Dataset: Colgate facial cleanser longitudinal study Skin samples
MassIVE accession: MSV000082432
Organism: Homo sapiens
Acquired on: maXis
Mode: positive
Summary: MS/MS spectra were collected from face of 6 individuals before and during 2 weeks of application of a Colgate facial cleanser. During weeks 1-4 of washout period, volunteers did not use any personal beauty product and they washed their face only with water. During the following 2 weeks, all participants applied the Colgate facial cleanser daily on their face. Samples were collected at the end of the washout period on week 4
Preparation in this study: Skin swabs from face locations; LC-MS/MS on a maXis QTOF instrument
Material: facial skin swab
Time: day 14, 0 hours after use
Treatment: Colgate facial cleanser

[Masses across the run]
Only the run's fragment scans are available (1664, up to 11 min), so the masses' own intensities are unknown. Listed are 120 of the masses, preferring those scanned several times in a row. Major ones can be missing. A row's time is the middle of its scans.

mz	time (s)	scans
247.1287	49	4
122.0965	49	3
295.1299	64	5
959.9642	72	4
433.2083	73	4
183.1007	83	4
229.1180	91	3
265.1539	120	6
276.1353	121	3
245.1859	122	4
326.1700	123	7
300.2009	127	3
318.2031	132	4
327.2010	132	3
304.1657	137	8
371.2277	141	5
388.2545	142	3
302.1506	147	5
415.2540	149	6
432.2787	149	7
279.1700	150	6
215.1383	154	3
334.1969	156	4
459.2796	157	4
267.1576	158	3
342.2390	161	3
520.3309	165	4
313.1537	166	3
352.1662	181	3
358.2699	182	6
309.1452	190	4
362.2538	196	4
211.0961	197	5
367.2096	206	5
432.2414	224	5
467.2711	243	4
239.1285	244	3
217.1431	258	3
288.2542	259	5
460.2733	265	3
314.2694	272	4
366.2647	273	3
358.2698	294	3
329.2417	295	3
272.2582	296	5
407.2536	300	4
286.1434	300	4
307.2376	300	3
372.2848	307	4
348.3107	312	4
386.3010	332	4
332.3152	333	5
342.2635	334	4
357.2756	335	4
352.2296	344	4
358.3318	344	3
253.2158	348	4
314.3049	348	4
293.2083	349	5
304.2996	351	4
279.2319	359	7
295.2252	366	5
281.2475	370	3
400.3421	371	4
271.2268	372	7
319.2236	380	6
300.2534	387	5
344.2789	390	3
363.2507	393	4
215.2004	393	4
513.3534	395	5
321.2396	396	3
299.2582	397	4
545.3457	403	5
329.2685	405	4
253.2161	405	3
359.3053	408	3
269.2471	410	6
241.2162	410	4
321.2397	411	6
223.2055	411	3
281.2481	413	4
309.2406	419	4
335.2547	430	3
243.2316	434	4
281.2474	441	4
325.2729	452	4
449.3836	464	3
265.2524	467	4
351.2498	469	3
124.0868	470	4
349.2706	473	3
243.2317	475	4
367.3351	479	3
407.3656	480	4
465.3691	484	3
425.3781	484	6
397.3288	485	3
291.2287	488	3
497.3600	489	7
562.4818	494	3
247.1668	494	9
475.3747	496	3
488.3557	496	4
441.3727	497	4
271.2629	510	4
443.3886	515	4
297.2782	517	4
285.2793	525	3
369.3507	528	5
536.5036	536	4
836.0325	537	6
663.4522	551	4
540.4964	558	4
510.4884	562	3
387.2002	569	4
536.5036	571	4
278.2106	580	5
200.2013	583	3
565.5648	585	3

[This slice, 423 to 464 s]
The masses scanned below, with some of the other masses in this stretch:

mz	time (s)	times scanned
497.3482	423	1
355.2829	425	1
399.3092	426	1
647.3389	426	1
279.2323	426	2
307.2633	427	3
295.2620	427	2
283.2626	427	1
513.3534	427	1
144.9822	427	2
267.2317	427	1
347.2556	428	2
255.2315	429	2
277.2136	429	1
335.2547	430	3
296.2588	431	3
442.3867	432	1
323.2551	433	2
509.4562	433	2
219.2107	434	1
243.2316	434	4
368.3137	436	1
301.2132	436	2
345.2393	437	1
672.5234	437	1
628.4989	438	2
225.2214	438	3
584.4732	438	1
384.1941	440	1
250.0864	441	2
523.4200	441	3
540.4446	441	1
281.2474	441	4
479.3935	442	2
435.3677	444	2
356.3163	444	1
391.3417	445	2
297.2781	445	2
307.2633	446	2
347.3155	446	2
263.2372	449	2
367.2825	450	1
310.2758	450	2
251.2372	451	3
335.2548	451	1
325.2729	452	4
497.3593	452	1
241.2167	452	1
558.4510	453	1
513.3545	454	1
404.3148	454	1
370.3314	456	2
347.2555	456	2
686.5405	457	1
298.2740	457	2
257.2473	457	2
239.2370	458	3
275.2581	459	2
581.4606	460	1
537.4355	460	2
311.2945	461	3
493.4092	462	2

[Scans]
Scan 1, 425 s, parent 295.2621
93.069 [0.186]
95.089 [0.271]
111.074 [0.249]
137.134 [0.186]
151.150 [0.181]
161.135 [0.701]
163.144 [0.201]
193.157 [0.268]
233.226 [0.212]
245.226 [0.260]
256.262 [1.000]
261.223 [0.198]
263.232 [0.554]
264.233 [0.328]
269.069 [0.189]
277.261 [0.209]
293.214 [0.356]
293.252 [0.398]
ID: Best ion formula, uncertain: C19H35O2+. This scan alone may not settle the call. Much of the strong signal is not assigned to this ion.

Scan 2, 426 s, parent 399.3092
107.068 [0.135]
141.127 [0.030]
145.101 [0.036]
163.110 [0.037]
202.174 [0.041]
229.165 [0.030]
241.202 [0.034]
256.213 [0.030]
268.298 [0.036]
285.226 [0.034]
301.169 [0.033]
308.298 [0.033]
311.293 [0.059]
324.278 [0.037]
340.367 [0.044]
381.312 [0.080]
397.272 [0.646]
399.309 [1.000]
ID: Best ion formula, uncertain: C21H44NaO5+. This ion alone may not settle the call.

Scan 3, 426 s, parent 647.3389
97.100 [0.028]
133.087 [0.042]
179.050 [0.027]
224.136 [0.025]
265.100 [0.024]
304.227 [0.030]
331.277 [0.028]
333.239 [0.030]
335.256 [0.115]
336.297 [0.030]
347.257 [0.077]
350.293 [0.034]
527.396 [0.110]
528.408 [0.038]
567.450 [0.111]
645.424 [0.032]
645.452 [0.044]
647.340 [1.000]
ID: Best ion formula, uncertain: C33H52NaO11+.

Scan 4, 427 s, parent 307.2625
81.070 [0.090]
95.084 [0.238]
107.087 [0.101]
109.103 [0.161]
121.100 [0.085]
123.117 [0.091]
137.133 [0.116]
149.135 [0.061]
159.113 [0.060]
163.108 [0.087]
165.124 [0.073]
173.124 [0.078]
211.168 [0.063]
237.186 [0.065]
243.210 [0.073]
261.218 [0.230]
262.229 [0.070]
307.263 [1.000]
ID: Likely the lipid FA 18:3 ethyl ester (C20H34O2, [M+H]+).

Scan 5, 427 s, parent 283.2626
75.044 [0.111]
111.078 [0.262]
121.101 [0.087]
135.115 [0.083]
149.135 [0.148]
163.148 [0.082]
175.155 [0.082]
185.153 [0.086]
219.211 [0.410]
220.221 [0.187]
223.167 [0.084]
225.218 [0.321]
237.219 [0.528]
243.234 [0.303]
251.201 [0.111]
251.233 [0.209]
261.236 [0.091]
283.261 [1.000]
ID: Composition C18H35O2+; not identified further.

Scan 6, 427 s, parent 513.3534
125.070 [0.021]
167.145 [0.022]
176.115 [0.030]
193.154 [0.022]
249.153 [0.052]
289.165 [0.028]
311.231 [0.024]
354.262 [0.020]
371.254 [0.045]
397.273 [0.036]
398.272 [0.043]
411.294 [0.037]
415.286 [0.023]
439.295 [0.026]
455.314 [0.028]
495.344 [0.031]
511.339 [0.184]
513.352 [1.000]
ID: Best ion formula, uncertain: C30H50NaO5+. This scan alone may not settle the call.

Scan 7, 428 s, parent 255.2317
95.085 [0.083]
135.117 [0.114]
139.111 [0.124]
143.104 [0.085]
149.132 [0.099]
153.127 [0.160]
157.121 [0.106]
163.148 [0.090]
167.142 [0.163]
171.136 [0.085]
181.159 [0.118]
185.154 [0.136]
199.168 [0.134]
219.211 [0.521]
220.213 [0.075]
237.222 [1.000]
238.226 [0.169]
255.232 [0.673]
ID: Composition C16H31O2+; not identified further. Confidence 1.00.
Peak assignments:
- 95.085 = C7H11+ (C9H20O2 lost)
- 135.117 = C10H15+
- 139.111 = C9H15O+ (C7H16O lost)
- 153.127 = C10H17O+ (C6H14O lost)
- 157.121 = C9H17O2+ (C7H14 lost)
- 167.142 = C11H19O+ (C5H12O lost)
- 181.159 = C12H21O+ (C4H10O lost)
- 185.154 = C11H21O2+ (C5H10 lost)
- 199.168 = C12H23O2+ (C4H8 lost)
- 219.211 = C16H27+ (2 H2O lost)
- 237.222 = C16H29O+ (H2O lost)
- 255.232 = precursor

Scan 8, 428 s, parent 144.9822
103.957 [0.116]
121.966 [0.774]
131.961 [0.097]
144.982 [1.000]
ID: Reads as iron adduct ion (FeC3H7NO2+). Confidence 0.95.

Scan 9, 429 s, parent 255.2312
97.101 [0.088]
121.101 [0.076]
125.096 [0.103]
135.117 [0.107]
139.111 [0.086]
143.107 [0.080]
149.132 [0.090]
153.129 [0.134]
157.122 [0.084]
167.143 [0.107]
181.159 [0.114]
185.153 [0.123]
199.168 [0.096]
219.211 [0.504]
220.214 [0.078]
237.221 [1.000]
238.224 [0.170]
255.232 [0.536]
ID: Likely the lipid FA 16:1 (C16H30O2, [M+H]+). Confidence 0.80.
Peak assignments:
- 97.101 = C7H13+ (C9H18O2 lost)
- 121.101 = C9H13+
- 125.096 = C8H13O+ (C8H18O lost)
- 135.117 = C10H15+
- 139.111 = C9H15O+ (C7H16O lost)
- 143.107 = C8H15O2+ (C8H16 lost)
- 157.122 = C9H17O2+ (C7H14 lost)
- 167.143 = C11H19O+ (C5H12O lost)
- 181.159 = C12H21O+ (C4H10O lost)
- 185.153 = C11H21O2+ (C5H10 lost)
- 199.168 = C12H23O2+ (C4H8 lost)
- 219.211 = C16H27+ (2 H2O lost)
- 237.221 = C16H29O+ (H2O lost)
- 255.232 = precursor

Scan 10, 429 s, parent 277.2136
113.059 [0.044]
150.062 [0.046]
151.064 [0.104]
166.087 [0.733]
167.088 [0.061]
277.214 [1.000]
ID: Best ion formula, uncertain: C18H29O2+. This scan alone may not settle the call.

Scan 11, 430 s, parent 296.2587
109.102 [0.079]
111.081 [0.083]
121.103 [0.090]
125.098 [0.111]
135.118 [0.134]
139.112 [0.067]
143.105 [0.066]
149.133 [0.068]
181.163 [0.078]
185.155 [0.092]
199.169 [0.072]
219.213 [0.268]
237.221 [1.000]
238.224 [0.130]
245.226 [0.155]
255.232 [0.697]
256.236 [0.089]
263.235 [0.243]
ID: Best ion formula, uncertain: C18H34NO2+. This scan alone may not settle the call. Confidence 0.88.
Peak assignments:
- 109.102 = C8H13+ (C10H21NO2 lost)
- 111.081 = C7H11O+ (C11H23NO lost)
- 139.112 = C9H15O+ (C9H19NO lost)
- 143.105 = C8H15O2+ (C10H19N lost)
- 149.133 = C11H17+ (C7H17NO2 lost)
- 185.155 = C11H21O2+ (C7H13N lost)
- 199.169 = C12H23O2+ (C6H11N lost)
- 237.221 = C16H29O+ (C2H5NO lost)
- 255.232 = C16H31O2+ (C2H3N lost)

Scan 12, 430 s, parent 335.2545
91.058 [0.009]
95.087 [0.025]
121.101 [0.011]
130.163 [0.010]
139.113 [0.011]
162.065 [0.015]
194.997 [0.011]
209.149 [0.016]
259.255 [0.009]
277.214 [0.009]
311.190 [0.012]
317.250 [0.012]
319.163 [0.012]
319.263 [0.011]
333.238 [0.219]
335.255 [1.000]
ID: Best ion formula, uncertain: C19H36NaO3+. This ion alone may not settle the call.

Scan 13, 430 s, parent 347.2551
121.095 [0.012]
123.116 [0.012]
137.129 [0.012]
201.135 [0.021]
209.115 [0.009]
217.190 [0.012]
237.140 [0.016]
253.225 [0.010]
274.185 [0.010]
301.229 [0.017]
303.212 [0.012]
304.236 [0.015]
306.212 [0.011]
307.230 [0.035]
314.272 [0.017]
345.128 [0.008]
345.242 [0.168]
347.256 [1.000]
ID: Composition C20H36NaO3+; not identified further. This ion alone may not settle the call.

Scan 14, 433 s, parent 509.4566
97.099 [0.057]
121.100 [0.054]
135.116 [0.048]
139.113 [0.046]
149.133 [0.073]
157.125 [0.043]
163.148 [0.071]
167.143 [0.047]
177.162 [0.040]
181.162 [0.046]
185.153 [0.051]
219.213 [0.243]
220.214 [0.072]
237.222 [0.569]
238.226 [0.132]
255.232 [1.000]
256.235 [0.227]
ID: Composition C32H61O4+; not identified further. Confidence 1.00.
Peak assignments:
- 121.100 = C9H13+
- 135.116 = C10H15+
- 139.113 = C9H15O+
- 149.133 = C11H17+
- 163.148 = C12H19+
- 167.143 = C11H19O+
- 185.153 = C11H21O2+
- 237.222 = C16H29O+
- 255.232 = C16H31O2+

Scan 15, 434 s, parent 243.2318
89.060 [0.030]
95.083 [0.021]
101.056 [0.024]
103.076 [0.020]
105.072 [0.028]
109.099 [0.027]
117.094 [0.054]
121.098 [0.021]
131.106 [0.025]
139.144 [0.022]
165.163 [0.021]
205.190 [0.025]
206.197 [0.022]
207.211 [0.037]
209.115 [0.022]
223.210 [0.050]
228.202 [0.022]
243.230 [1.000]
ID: C15H31O2+; most likely C15H30O2 as [M+H]+. No structure assigned.

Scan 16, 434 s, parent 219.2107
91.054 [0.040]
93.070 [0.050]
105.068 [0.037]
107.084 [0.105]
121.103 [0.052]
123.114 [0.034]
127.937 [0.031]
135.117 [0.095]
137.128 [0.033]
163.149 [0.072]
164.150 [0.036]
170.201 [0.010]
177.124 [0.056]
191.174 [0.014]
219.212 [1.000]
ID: Composition C16H27+; not identified further. Confidence 0.97.
Peak assignments:
- 91.054 = C7H7+ (C9H20 lost)
- 93.070 = C7H9+ (C9H18 lost)
- 107.084 = C8H11+ (C8H16 lost)
- 135.117 = C10H15+ (C6H12 lost)
- 163.149 = C12H19+ (C4H8 lost)
- 219.212 = precursor

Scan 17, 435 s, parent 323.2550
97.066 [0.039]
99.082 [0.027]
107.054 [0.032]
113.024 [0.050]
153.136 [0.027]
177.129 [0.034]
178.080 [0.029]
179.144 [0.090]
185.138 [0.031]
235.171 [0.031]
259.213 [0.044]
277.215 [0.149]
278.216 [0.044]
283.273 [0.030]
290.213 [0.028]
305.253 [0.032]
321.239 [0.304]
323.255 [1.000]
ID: Composition C20H35O3+; not identified further. This scan alone may not settle the call.

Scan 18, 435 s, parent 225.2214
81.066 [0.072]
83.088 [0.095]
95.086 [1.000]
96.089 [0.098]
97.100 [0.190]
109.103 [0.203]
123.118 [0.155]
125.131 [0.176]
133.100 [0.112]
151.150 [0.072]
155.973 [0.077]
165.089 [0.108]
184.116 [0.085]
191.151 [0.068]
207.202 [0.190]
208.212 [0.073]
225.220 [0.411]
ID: Composition C15H29O+; not identified further. This scan alone may not settle the call.

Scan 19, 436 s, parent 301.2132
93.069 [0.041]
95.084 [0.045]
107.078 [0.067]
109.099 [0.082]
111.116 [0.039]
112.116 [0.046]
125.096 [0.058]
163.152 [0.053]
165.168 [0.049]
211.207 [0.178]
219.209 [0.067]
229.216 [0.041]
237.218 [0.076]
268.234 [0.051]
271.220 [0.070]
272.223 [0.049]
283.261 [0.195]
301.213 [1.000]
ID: Best ion formula, uncertain: C20H29O2+. This scan alone may not settle the call.

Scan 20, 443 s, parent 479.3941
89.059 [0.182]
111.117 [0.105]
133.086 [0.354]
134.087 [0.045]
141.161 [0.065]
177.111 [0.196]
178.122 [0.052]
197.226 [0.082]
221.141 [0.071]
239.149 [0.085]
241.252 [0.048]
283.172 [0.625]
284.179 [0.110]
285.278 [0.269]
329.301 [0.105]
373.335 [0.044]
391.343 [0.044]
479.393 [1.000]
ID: C26H55O7+; most likely C26H54O7 as [M+H]+. No structure assigned. Confidence 0.95. Class: Organooxygen compounds.
Structure candidates for C26H54O7 [M+H]+, most likely first:
- 0.47 3,6,9,12,15,18-Hexaoxadotriacontan-1-ol, CCCCCCCCCCCCCCOCCOCCOCCOCCOCCOCCO
- 0.53 none of these
Peak assignments:
- 111.117 = C8H15+
- 197.226 = C14H29+
- 239.149 = C10H23O6+
- 241.252 = C16H33O+
- 283.172 = C12H27O7+ (C14H28 lost)
- 285.278 = C18H37O2+ (C8H18O5 lost)
- 391.343 = C22H47O5+ (C4H8O2 lost)
- 479.393 = precursor

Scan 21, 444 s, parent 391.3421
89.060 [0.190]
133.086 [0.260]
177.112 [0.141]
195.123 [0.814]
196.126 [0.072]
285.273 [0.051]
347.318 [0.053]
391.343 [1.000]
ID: C22H47O5+; most likely C22H46O5 as [M+H]+. No structure assigned. Confidence 0.96. Class: Organooxygen compounds.
Structure candidates for C22H46O5 [M+H]+, most likely first:
- 0.48 2-[2-[2-(2-tetradecoxyethoxy)ethoxy]ethoxy]ethanol, CCCCCCCCCCCCCCOCCOCCOCCOCCO
- 0.52 none of these
Peak assignments:
- 195.123 = C8H19O5+ (C14H28 lost)
- 347.318 = C20H43O4+ (C2H4O lost)
- 391.343 = precursor

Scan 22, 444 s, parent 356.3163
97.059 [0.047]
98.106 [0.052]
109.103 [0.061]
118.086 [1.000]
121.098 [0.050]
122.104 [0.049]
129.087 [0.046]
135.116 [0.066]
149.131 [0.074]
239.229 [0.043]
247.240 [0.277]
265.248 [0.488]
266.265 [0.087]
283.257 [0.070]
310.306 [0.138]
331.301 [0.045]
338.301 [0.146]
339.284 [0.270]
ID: [M+H]+ of C21H41NO3; probably N-Palmitoyl valine, CCCCCCCCCCCCCCCC(=O)NC(C(=O)O)C(C)C or a near isomer. Confidence 0.75. Class: Carboxylic acids and derivatives.
Structure candidates, most likely first:
- 0.31 N-Palmitoyl valine, CCCCCCCCCCCCCCCC(=O)NC(C(=O)O)C(C)C as [M+H]+
- 0.12 Glycidyl oleate, CCCCCCCCC=CCCCCCCCC(=O)OCC1CO1 as [M+NH4]+
- 0.57 none of these
Peak assignments:
- 118.086 = C5H12NO2+
- 135.116 = C10H15+
- 149.131 = C11H17+
- 247.240 = C18H31+

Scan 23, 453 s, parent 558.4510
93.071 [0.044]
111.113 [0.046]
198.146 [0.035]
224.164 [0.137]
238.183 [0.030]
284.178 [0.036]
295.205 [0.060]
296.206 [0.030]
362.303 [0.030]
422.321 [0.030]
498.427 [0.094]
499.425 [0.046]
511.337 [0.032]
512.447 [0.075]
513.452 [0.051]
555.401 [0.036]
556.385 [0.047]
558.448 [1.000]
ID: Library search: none. No formula scored well. Neutral losses: CH2O2 to 512.447, C2H4O2 to 498.427.

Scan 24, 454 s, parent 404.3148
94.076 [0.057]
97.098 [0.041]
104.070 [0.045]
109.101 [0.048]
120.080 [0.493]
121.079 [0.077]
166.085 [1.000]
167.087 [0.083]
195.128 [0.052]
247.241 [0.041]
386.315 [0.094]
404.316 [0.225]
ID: [M+H]+ of C25H41NO3; probably Phe-C16:0, CCCCCCCCCCCCCCCC(=O)NC(Cc1ccccc1)C(=O)O or a near isomer. Confidence 0.85. Class: Carboxylic acids and derivatives.
Peak assignments:
- 104.070 = C4H10NO2+
- 109.101 = C8H13+
- 120.080 = C8H10N+
- 166.085 = C9H12NO2+
- 247.241 = C18H31+ (C7H11NO3 lost)

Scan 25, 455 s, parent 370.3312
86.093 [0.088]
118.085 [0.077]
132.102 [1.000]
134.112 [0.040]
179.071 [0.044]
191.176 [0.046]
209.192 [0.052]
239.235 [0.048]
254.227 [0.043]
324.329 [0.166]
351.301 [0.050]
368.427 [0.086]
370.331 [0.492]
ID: Composition C22H44NO3+; not identified further. Confidence 0.99.
Peak assignments:
- 118.085 = C5H12NO2+
- 132.102 = C6H14NO2+
- 239.235 = C16H31O+ (C6H13NO2 lost)
- 370.331 = precursor

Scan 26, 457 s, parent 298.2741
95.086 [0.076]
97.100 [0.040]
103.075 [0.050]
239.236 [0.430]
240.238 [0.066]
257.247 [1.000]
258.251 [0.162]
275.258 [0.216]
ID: Composition C18H36NO2+; not identified further. Confidence 0.95.
Peak assignments:
- 95.086 = C7H11+
- 97.100 = C7H13+
- 103.075 = C5H11O2+ (C13H25N lost)
- 239.236 = C16H31O+ (C2H5NO lost)
- 257.247 = C16H33O2+ (C2H3N lost)

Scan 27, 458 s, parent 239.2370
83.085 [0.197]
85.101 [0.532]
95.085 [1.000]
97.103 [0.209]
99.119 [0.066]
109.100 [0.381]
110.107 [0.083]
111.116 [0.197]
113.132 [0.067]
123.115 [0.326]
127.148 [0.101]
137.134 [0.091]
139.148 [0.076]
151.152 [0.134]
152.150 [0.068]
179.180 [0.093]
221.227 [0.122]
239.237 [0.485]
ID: Composition C16H31O+; not identified further. Confidence 1.00. Class: Fatty Acyls.
Peak assignments:
- 83.085 = C6H11+ (C10H20O lost)
- 85.101 = C6H13+ (C10H18O lost)
- 95.085 = C7H11+ (C9H20O lost)
- 109.100 = C8H13+ (C8H18O lost)
- 111.116 = C8H15+ (C8H16O lost)
- 113.132 = C8H17+ (C8H14O lost)
- 123.115 = C9H15+ (C7H16O lost)
- 127.148 = C9H19+ (C7H12O lost)
- 139.148 = C10H19+ (C6H12O lost)
- 179.180 = C13H23+ (C3H8O lost)
- 221.227 = C16H29+ (H2O lost)
- 239.237 = precursor

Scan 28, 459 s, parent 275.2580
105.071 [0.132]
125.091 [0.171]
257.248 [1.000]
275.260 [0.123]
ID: Best ion formula, uncertain: C16H35O3+. Confidence 0.66.
Peak assignments:
- 257.248 = C16H33O2+ (H2O lost)
- 275.260 = precursor

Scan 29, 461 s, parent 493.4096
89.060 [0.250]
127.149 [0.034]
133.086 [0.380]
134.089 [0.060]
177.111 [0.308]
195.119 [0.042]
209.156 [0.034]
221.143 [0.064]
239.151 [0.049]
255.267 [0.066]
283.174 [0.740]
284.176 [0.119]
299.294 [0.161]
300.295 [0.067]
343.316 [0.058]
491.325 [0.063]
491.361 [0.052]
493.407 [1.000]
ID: C27H57O7+; most likely C27H56O7 as [M+H]+. No structure assigned. Confidence 0.98. Class: Organooxygen compounds.
Structure candidates for C27H56O7 [M+H]+, most likely first:
- 0.45 CCCCCCCCCCCCCCCOCCOCCOCCOCCOCCOCCO
- 0.04 CC(C)CCCC(C)CCCC(C)CCOCCOCCOCCOCCOCCOCCO
- 0.51 none of these
Peak assignments:
- 127.149 = C9H19+
- 255.267 = C17H35O+
- 283.174 = C12H27O7+
- 299.294 = C19H39O2+ (C8H18O5 lost)
- 493.407 = precursor

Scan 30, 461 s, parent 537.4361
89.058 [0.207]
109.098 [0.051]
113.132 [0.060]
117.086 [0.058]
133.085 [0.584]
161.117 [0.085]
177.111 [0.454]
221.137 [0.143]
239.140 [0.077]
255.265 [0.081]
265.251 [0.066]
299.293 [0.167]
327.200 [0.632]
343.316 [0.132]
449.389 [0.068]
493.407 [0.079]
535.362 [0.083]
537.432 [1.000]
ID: C29H61O8+; most likely C29H60O8 as [M+H]+. No structure assigned. Confidence 0.92. Class: Organooxygen compounds.
Structure candidates for C29H60O8 [M+H]+, most likely first:
- 0.29 CCCCCCCCCCCCCCCOCCOCCOCCOCCOCCOCCOCCO
- 0.71 none of these
Peak assignments:
- 113.132 = C8H17+
- 161.117 = C8H17O3+
- 265.251 = C18H33O+
- 299.293 = C19H39O2+
- 327.200 = C14H31O8+
- 493.407 = C27H57O7+ (C2H4O lost)
- 537.432 = precursor

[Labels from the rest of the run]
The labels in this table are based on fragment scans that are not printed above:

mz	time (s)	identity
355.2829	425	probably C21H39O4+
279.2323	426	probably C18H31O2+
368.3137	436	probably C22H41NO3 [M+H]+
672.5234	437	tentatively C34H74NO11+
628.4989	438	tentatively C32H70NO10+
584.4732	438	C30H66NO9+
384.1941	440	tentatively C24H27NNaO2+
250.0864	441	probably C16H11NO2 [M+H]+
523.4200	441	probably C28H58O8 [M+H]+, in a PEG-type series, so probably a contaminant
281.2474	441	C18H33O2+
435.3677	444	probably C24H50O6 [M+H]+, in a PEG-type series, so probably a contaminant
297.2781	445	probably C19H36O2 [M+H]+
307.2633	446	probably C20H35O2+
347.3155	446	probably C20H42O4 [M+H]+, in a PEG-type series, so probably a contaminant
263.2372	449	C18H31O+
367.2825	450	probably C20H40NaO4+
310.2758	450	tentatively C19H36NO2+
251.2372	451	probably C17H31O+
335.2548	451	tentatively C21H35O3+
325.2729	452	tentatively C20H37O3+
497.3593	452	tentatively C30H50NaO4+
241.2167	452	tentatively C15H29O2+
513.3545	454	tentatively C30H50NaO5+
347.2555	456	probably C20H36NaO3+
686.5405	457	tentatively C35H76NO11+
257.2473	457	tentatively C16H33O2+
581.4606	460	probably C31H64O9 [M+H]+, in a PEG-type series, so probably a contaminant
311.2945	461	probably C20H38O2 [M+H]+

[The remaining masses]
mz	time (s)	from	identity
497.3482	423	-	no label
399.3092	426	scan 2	tentatively C21H44NaO5+
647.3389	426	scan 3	tentatively C33H52NaO11+
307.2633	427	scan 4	likely FA 18:3 ethyl ester, C20H34O2 [M+H]+
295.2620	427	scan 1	tentatively C19H35O2+ (the spectrum may be mixed)
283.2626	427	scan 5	probably C18H35O2+
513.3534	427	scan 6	tentatively C30H50NaO5+
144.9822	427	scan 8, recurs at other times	probably an iron adduct ion (perhaps background, or a peak's tail)
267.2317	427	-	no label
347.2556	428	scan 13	probably C20H36NaO3+
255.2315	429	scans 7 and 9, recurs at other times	likely FA 16:1, C16H30O2 [M+H]+ (perhaps background, or a peak's tail)
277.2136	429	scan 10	tentatively C18H29O2+
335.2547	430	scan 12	tentatively C19H36NaO3+
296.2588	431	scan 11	tentatively C18H34NO2+
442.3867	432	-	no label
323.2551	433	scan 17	probably C20H35O3+
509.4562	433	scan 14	C32H61O4+
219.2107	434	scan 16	C16H27+
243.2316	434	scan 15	probably C15H30O2 [M+H]+
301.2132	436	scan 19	tentatively C20H29O2+
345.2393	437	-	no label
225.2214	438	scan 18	probably C15H29O+
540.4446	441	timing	probably [M+NH4]+ of the molecule that gives 523.4200 (C28H58O8), in a PEG-type series, so probably a contaminant
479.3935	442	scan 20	probably C26H54O7 [M+H]+, in a PEG-type series, so probably a contaminant
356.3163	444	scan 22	likely N-Palmitoyl valine or an isomer, C21H41NO3 [M+H]+
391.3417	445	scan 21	probably C22H46O5 [M+H]+, in a PEG-type series, so probably a contaminant
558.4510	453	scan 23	no label
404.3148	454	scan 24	likely Phe-C16:0 or an isomer, C25H41NO3 [M+H]+
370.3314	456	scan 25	C22H44NO3+
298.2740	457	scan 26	C18H36NO2+
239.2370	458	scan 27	C16H31O+
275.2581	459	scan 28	tentatively C16H35O3+
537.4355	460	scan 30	probably C29H60O8 [M+H]+, in a PEG-type series, so probably a contaminant
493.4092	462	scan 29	probably C27H56O7 [M+H]+, in a PEG-type series, so probably a contaminant

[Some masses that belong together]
- At 441 s, 2 masses probably come from one molecule, C28H58O8, in a PEG-type series, so probably a contaminant: 523.4200 [M+H]+ and 540.4446 [M+NH4]+.